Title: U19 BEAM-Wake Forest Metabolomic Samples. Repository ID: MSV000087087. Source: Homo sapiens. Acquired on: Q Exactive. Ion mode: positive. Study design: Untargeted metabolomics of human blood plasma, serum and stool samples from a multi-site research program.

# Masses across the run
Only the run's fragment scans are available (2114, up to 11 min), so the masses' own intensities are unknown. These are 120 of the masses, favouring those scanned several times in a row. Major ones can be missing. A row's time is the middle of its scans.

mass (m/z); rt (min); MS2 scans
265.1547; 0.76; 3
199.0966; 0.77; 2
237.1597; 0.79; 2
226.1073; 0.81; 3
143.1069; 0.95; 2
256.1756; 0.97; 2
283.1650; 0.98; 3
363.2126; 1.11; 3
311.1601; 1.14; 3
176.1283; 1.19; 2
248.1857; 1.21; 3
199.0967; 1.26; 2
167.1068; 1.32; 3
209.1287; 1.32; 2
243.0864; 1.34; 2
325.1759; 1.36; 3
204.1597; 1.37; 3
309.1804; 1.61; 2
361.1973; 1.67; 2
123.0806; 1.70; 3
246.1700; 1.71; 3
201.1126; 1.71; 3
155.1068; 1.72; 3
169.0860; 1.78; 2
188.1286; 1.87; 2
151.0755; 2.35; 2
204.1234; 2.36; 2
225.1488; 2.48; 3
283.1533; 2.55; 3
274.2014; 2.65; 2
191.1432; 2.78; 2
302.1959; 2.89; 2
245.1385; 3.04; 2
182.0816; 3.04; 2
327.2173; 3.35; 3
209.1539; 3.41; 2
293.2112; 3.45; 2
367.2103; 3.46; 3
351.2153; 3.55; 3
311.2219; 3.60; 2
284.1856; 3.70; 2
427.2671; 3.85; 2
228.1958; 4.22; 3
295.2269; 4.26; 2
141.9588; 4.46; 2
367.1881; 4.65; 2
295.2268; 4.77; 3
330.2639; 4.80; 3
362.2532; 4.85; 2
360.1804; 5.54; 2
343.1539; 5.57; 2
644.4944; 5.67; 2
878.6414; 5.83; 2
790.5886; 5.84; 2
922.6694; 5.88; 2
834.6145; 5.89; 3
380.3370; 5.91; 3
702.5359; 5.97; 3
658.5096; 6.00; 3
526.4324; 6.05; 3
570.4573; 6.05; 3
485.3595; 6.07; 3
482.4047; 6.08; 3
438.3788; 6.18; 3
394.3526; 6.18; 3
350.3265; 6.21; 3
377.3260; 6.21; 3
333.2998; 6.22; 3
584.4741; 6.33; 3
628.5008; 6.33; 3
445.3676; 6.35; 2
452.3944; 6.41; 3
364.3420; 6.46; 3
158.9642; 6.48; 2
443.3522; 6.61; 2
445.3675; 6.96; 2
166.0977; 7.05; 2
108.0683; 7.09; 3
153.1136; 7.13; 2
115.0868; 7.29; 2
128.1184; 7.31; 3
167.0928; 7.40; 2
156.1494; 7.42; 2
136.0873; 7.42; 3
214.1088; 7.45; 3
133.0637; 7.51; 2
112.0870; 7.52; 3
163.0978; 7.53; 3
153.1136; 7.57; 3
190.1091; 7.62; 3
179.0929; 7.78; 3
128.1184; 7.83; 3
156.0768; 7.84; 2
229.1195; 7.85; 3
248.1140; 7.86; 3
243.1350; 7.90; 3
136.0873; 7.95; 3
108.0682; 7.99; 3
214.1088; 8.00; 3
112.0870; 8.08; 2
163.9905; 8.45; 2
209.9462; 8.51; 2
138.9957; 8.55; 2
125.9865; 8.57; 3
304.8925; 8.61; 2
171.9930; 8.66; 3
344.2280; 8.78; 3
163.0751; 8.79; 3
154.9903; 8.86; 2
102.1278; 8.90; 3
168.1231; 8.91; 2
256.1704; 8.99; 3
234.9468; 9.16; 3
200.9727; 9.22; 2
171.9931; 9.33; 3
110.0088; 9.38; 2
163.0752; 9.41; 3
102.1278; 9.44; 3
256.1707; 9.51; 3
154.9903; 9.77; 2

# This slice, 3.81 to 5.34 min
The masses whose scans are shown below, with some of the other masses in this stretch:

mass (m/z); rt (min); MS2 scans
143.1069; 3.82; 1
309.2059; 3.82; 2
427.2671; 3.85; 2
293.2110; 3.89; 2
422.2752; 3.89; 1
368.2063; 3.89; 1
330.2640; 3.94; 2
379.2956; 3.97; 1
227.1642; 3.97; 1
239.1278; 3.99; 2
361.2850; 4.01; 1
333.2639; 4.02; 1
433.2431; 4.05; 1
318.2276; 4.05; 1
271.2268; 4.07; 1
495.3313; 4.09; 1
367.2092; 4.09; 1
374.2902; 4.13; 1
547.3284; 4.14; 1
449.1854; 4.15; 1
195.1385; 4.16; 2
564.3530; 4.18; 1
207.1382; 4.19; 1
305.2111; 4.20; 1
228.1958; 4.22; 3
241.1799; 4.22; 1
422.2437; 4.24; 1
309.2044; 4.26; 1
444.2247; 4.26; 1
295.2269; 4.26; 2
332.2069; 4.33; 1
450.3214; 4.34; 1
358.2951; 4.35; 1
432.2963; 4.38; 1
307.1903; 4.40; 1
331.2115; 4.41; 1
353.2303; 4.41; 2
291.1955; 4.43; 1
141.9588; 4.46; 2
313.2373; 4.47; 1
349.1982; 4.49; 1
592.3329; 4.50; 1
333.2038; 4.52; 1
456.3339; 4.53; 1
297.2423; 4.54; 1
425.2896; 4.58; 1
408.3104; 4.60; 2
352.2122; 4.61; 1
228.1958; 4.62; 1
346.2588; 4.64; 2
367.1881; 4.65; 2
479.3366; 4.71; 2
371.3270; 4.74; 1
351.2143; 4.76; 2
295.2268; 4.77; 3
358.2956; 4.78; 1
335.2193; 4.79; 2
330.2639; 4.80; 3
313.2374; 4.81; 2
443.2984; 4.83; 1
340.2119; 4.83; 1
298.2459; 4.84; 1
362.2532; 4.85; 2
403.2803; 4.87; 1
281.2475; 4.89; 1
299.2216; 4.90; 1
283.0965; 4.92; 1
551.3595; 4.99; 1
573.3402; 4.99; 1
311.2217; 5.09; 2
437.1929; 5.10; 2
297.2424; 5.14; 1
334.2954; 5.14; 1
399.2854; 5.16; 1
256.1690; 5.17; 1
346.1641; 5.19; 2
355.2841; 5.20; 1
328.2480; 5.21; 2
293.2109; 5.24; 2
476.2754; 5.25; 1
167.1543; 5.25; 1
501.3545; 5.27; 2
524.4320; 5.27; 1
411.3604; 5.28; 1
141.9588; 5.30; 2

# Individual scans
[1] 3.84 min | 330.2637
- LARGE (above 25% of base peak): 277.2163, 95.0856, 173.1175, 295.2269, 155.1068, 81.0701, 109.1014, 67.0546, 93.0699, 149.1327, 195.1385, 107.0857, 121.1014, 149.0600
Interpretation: Assigned product ions: 295.2269 C18H31O3+, 277.2163 C18H29O2+, 173.1175 C9H17O3+, 95.0856 C7H11+. Ion formula C18H36NO4+; adduct and structure open. (p = 1.00)

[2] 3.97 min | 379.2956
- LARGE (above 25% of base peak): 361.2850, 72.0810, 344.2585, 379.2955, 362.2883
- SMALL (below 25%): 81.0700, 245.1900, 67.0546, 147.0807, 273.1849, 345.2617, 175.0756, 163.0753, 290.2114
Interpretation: Fragments: 361.2850 C22H37N2O2+, 344.2585 C22H34NO2+, 81.0700 C6H9+, 72.0810 C4H10N+. C22H39N2O3+; most likely C22H38N2O3 as [M+H]+. No structure assigned. (p = 0.89)

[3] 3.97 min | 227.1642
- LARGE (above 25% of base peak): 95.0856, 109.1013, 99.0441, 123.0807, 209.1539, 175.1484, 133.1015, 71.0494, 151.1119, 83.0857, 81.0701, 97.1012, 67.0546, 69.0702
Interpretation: Assigned ions: 109.1013 C8H13+, 99.0441 C5H7O2+, 95.0856 C7H11+. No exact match. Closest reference: 7-methylidene-10-oxo-4-propan-2-ylundec-5-enoic acid, C=C(C=CC(CCC(=O)O)C(C)C)CCC(C)=O ([M+H]+ 253.1798), shifted by -26.0157 (-C2H2). Formula C13H22O3, [M+H]+. The scaffold is a hypothesis.

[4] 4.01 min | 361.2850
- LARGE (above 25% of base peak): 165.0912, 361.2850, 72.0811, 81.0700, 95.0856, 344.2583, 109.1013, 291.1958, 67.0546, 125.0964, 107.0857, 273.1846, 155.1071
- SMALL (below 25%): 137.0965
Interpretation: Comes out with scan 2, and the two masses fit one molecule, C22H38N2O3, as [M+H]+ there and [M+H-H2O]+ here. So this ion is probably C22H37N2O2+.

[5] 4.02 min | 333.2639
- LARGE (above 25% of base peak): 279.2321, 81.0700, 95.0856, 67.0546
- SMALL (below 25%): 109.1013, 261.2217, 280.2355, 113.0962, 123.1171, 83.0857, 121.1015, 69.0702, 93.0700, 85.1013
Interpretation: Assigned product ions: 279.2321 C18H31O2+, 81.0700 C6H9+. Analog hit: FA 18:1;O2 | [M+H]+ | delta +18.0106 | +H2O. That gives C18H37O5+. Suggests water added: a hydrated form, or a less dehydrated ion of the same compound. The formula is firmer than the structure.

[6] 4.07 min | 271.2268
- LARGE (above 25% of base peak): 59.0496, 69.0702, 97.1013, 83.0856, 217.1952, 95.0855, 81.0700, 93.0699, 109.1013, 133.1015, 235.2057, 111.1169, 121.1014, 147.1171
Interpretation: Peaks explained: 69.0702 C5H9+, 59.0496 C3H7O+. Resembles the [M+H]+ spectrum of FA 18:2;O (m/z 297.2424); the precursor differs by -C2H2. Ion C16H31O3+, neutral C16H30O3. The link is tentative.

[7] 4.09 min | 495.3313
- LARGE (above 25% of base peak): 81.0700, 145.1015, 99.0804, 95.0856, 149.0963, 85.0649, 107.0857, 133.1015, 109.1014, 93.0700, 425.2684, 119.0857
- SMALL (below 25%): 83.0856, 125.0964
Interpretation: Peaks explained: 145.1015 C11H13+, 81.0700 C6H9+. Ion formula C28H47O7+; adduct and structure open. (p = 0.99).
Chance of each structure for C28H46O7 [M+H]+:
Pladienolide A, CCC(O)C(C)C1OC1CC(C)C=CC=C(C)C1OC(=O)CC(O)CCC(C)(O)C(O)C=CC1C 0.10
CCC(O)C(C)C1OC1CC(C)C=CC=CC1OC(=O)C(C)C(O)CCC(C)(O)C(O)C=CC1C 0.07
CCC(O)C(C)C1OC1CC(C)(O)C=CC=C(C)C1OC(=O)CC(O)CCC(C)(O)CC=CC1C 0.04
CCC(O)C(C)C1OC1CC(C)C=CC=C(C)C1OC(=O)CC(O)CCC(C)(O)CCC(=O)C1C 0.03
something else 0.76

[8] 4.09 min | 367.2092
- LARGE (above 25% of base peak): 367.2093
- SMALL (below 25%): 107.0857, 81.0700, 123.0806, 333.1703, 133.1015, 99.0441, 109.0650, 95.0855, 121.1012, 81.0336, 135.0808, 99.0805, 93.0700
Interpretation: C18H32NaO6+; most likely C18H32O6 as [M+Na]+. No structure assigned. Another ion of the same compound would help confirm this. (p = 0.92)

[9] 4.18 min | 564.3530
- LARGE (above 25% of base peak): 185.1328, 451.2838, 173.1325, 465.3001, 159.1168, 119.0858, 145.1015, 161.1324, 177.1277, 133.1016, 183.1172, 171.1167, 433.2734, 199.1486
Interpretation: Fragments: 465.3001 C30H41O4+, 451.2838 C29H39O4+, 185.1328 C14H17+, 173.1325 C13H17+, 159.1168 C12H15+, 119.0858 C9H11+. C31H50NO8+; most likely C31H46O8 as [M+NH4]+. No structure assigned. (p = 0.99)

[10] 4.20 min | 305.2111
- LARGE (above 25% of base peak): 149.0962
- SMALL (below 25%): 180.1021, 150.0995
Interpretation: C19H29O3+; most likely C19H28O3 as [M+H]+. No structure assigned. (p = 0.97).
Chance of each structure for C19H28O3 [M+H]+:
Cc1cc(C)c2c(c1C)OC(C)(CCCC(C)C(=O)O)CC2 (in silico) 0.15
something else 0.85

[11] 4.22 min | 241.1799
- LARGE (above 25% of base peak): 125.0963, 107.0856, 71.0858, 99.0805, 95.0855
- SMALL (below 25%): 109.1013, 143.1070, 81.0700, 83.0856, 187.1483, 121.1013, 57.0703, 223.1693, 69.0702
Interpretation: Fragments: 125.0963 C8H13O+, 107.0856 C8H11+. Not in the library, but it fragments like FA 18:3;O offset by -54.0470 = -C4H6. Likely C14H24O3, observed as [M+H]+. Treat the relationship as a lead only.

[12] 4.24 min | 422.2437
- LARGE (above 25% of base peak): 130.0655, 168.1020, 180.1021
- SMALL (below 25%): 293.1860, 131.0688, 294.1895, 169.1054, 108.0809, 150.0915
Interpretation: Assigned product ions: 293.1860 C16H25N2O3+, 180.1021 C10H14NO2+, 168.1020 C9H14NO2+, 130.0655 C9H8N+. C25H32N3O3+; most likely C25H31N3O3 as [M+H]+. No structure assigned. (p = 0.90)

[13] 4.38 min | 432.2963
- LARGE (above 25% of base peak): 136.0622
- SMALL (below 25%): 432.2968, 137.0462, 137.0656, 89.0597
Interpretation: Assigned ions: 137.0462 C5H5N4O+, 136.0622 C5H6N5+. C23H38N5O3+; most likely C23H37N5O3 as [M+H]+. No structure assigned. (p = 0.88).
Chance of each structure for C23H37N5O3 [M+H]+:
O=C(O)CCCCCCCCCCCCCCCCC(=O)Nc1ncnc2nc[nH]c12 (in silico) 0.15
something else 0.85

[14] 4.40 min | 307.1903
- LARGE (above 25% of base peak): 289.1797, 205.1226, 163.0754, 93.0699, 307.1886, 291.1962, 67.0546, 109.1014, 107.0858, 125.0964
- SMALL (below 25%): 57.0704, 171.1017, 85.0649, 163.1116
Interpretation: Fragments: 289.1797 C18H25O3+, 205.1226 C13H17O2+, 163.0754 C10H11O2+, 109.1014 C8H13+, 93.0699 C7H9+, 67.0546 C5H7+. Ion formula C18H27O4+; adduct and structure open. (p = 1.00)

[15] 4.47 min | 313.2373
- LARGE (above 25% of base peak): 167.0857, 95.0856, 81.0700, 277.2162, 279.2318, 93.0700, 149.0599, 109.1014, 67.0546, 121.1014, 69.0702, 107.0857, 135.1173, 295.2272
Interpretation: Peaks explained: 277.2162 C18H29O2+, 109.1014 C8H13+, 95.0856 C7H11+, 93.0700 C7H9+, 81.0700 C6H9+, 67.0546 C5H7+. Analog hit: FA 18:2;O | [M+H-H2O]+ | delta +34.0055 | +H2O2. Ion formula C18H33O4+. The scaffold is a hypothesis.

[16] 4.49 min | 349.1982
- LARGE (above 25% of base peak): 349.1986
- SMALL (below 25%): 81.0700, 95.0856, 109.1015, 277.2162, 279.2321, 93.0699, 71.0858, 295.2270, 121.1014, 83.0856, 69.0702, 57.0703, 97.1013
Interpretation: Peaks explained: 109.1015 C8H13+, 95.0856 C7H11+, 93.0699 C7H9+, 81.0700 C6H9+. C18H30NaO5+; most likely C18H30O5 as [M+Na]+. No structure assigned. (p = 0.93)

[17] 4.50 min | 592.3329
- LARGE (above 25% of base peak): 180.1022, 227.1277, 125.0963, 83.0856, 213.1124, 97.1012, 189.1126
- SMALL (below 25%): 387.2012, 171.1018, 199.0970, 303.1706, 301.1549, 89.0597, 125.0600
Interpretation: Fragments: 227.1277 C12H19O4+, 180.1022 C10H14NO2+, 125.0963 C8H13O+, 83.0856 C6H11+. Ion formula C28H50NO12+; adduct and structure open. (p = 0.98)

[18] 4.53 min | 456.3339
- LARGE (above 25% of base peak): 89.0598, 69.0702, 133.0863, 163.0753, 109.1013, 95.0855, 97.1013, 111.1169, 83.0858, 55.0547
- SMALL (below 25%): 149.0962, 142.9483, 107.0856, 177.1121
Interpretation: Small ions: 133.0863 C6H13O3+, 109.1013 C8H13+, 95.0855 C7H11+, 89.0598 C4H9O2+, 69.0702 C5H9+. Often a marker: 133.0863 (polyethylene glycol unit), 89.0598 (polyethylene glycol unit); isomers are possible.

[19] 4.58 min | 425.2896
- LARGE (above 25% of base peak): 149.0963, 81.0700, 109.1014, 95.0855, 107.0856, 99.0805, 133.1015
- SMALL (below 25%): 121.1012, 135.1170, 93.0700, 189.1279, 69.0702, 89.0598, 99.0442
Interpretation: Best ion formula, uncertain: C24H41O6+. (p = 0.89)

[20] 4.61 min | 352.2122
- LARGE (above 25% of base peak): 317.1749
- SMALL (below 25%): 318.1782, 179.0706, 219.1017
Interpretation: Fragments: 317.1749 C19H25O4+, 219.1017 C13H15O3+, 179.0706 C10H11O3+. C19H30NO5+; most likely C19H26O5 as [M+NH4]+. No structure assigned. (p = 0.99)

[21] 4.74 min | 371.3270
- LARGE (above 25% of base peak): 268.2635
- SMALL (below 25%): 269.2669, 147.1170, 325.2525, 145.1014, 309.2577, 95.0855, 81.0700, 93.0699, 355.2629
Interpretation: Assigned ions: 268.2635 C17H34NO+, 147.1170 C11H15+, 145.1014 C11H13+, 95.0855 C7H11+. Ion formula C21H43N2O3+; adduct and structure open. (p = 0.96)

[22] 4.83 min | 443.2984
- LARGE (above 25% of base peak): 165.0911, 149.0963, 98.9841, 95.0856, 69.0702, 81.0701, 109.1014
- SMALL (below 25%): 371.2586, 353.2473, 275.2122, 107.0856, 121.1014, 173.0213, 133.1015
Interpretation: Small ions: 149.0963 C10H13O+, 109.1014 C8H13+, 95.0856 C7H11+, 81.0701 C6H9+, 69.0702 C5H9+. Tentative formulas, best first: C22H44NaO7+ 0.11.

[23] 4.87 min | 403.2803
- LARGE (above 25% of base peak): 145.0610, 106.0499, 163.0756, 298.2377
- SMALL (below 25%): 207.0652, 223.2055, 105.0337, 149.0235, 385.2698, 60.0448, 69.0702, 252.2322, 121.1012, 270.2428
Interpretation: Fragment formulas: 298.2377 C17H32NO3+, 163.0756 C10H11O2+, 145.0610 C5H9N2O3+, 106.0499 C3H8NO3+. C20H39N2O6+; most likely C20H38N2O6 as [M+H]+. No structure assigned. (p = 0.94). Class: Carboxylic acids and derivatives.
Chance of each structure for C20H38N2O6 [M+H]+:
CC(C)CCCCCCCCCC(O)CC(=O)NCC(=O)NC(CO)C(=O)O (in silico) 0.12
CCCCCCCCCCCCC(O)CC(=O)NCC(=O)NC(CO)C(=O)O (in silico) 0.06
something else 0.82

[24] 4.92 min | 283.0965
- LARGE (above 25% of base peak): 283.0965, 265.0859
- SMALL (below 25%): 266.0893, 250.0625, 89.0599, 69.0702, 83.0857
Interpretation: Assigned product ions: 265.0859 C17H13O3+, 69.0702 C5H9+. Ion formula C17H15O4+; adduct and structure open. (p = 1.00)

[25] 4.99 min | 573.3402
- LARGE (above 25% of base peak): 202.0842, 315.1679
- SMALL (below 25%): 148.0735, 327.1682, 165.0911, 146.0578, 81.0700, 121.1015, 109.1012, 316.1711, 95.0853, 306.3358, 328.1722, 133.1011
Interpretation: Small ions: 133.1011 C10H13+, 121.1015 C9H13+, 109.1012 C8H13+, 95.0853 C7H11+, 81.0700 C6H9+.

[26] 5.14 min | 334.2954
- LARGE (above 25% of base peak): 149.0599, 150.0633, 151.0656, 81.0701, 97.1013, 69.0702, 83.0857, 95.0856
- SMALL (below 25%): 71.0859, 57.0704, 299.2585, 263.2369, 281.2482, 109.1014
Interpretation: Neutral losses: H2O + NH3 to 299.2585. Peaks explained: 97.1013 C7H13+, 81.0701 C6H9+, 69.0702 C5H9+. Ion formula C18H40NO4+; adduct and structure open. (p = 1.00)

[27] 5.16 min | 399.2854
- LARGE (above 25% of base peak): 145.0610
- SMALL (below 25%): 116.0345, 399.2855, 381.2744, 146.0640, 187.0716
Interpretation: Fragment formulas: 381.2744 C21H37N2O4+, 145.0610 C5H9N2O3+, 116.0345 C4H6NO3+. Ion formula C21H39N2O5+; adduct and structure open. (p = 0.92)

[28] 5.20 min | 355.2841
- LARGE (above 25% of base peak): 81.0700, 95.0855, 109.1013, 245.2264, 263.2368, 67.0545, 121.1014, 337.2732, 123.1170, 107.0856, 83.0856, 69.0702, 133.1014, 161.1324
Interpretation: Neutral losses: H2O to 337.2732. Fragments: 109.1013 C8H13+, 95.0855 C7H11+, 81.0700 C6H9+. C21H39O4+; most likely C21H38O4 as [M+H]+. No structure assigned. (p = 0.97)

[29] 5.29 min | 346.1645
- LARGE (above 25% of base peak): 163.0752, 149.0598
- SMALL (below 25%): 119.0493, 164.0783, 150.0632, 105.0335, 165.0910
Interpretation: Peaks explained: 163.0752 C10H11O2+, 149.0598 C9H9O2+. Tentatively 2-(2-benzoyloxyethoxy)ethyl 4-methylbenzoate, Cc1ccc(C(=O)OCCOCCOC(=O)c2ccccc2)cc1 or a related isomer (C19H20O5, [M+NH4]+). (p = 0.51).
Chance of each structure for C19H20O5 [M+NH4]+:
2-(2-benzoyloxyethoxy)ethyl 4-methylbenzoate, Cc1ccc(C(=O)OCCOCCOC(=O)c2ccccc2)cc1 0.39
Cc1cccc(C(=O)OCCOCCOC(=O)c2ccccc2)c1 (in silico) 0.04
something else 0.57

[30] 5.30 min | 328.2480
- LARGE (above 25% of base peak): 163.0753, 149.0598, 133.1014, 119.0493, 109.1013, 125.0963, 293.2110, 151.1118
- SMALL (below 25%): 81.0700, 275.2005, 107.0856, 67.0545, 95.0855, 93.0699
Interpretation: Ion formula C18H34NO4+; adduct and structure open. (p = 1.00)

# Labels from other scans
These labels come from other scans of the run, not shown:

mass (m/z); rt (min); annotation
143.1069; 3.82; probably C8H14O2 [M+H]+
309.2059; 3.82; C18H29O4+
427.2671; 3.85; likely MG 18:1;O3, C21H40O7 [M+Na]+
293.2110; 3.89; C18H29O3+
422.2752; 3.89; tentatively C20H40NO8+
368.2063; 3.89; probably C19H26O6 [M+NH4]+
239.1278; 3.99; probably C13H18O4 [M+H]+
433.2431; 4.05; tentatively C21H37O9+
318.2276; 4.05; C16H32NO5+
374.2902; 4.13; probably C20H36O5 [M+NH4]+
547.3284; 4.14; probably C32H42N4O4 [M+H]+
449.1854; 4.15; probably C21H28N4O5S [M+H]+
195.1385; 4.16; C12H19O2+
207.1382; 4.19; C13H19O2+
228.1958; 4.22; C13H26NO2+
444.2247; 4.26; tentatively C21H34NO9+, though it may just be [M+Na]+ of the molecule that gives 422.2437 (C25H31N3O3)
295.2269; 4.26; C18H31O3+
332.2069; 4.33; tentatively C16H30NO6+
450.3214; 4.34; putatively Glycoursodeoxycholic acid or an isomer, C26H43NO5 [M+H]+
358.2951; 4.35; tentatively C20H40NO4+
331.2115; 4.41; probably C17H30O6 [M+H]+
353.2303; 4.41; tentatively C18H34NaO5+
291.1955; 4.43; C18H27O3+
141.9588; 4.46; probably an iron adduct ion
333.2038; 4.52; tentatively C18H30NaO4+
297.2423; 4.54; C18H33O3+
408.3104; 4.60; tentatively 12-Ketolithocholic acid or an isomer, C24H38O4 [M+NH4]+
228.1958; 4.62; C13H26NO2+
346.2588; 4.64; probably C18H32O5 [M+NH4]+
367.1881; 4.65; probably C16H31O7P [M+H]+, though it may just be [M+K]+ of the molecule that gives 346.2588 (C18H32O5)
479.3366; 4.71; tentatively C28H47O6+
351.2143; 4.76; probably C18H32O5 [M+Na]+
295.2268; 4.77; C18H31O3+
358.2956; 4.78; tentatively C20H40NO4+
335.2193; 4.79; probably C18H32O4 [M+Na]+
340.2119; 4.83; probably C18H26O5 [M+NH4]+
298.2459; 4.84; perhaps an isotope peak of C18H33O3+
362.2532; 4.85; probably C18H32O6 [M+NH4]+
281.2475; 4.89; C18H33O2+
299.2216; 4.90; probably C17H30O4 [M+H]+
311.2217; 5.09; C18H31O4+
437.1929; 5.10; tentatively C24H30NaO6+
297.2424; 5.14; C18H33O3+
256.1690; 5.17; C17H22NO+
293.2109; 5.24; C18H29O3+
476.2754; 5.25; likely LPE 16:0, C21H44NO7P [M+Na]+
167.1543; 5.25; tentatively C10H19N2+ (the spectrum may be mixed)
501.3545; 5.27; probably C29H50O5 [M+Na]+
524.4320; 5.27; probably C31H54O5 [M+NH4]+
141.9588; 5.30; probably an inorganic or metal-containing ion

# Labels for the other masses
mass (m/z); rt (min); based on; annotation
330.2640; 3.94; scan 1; C18H36NO4+
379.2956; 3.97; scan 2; probably C22H38N2O3 [M+H]+
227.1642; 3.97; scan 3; probably C13H22O3 [M+H]+
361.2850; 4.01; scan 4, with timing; probably [M+H-H2O]+ of the molecule that gives 379.2956 (C22H38N2O3)
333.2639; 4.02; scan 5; C18H37O5+
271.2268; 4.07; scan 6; probably C16H30O3 [M+H]+
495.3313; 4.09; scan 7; C28H47O7+
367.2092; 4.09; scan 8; probably C18H32O6 [M+Na]+
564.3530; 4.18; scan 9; probably C31H46O8 [M+NH4]+
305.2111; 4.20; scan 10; probably C19H28O3 [M+H]+
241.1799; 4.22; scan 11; probably C14H24O3 [M+H]+
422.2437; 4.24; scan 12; probably C25H31N3O3 [M+H]+
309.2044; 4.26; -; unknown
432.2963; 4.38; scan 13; probably C23H37N5O3 [M+H]+
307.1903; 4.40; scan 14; C18H27O4+
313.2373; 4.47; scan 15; C18H33O4+
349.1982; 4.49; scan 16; probably C18H30O5 [M+Na]+
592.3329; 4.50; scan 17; C28H50NO12+
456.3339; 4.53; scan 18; unknown
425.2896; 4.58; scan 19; tentatively C24H41O6+
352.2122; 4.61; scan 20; probably C19H26O5 [M+NH4]+
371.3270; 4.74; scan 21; C21H43N2O3+
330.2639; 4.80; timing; probably [M+NH4]+ of the molecule that gives 335.2193 (C18H32O4)
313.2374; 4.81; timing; probably [M+H]+ of the molecule that gives 335.2193 (C18H32O4)
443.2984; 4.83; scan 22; unknown
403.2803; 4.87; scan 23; probably C20H38N2O6 [M+H]+
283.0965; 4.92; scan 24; C17H15O4+
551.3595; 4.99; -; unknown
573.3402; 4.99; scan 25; unknown
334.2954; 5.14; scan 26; C18H40NO4+
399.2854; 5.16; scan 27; C21H39N2O5+
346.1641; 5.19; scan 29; tentatively 2-(2-benzoyloxyethoxy)ethyl 4-methylbenzoate or an isomer, C19H20O5 [M+NH4]+, usually a lab contaminant
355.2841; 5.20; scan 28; probably C21H38O4 [M+H]+
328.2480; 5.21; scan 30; C18H34NO4+
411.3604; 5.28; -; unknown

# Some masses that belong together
- At 3.97 min, 2 masses probably come from one molecule, C22H38N2O3: 379.2956 [M+H]+ and 361.2850 [M+H-H2O]+.
- At 4.79 min, 3 masses probably come from one molecule, C18H32O4: 335.2193 [M+Na]+, 313.2374 [M+H]+ and 330.2639 [M+NH4]+.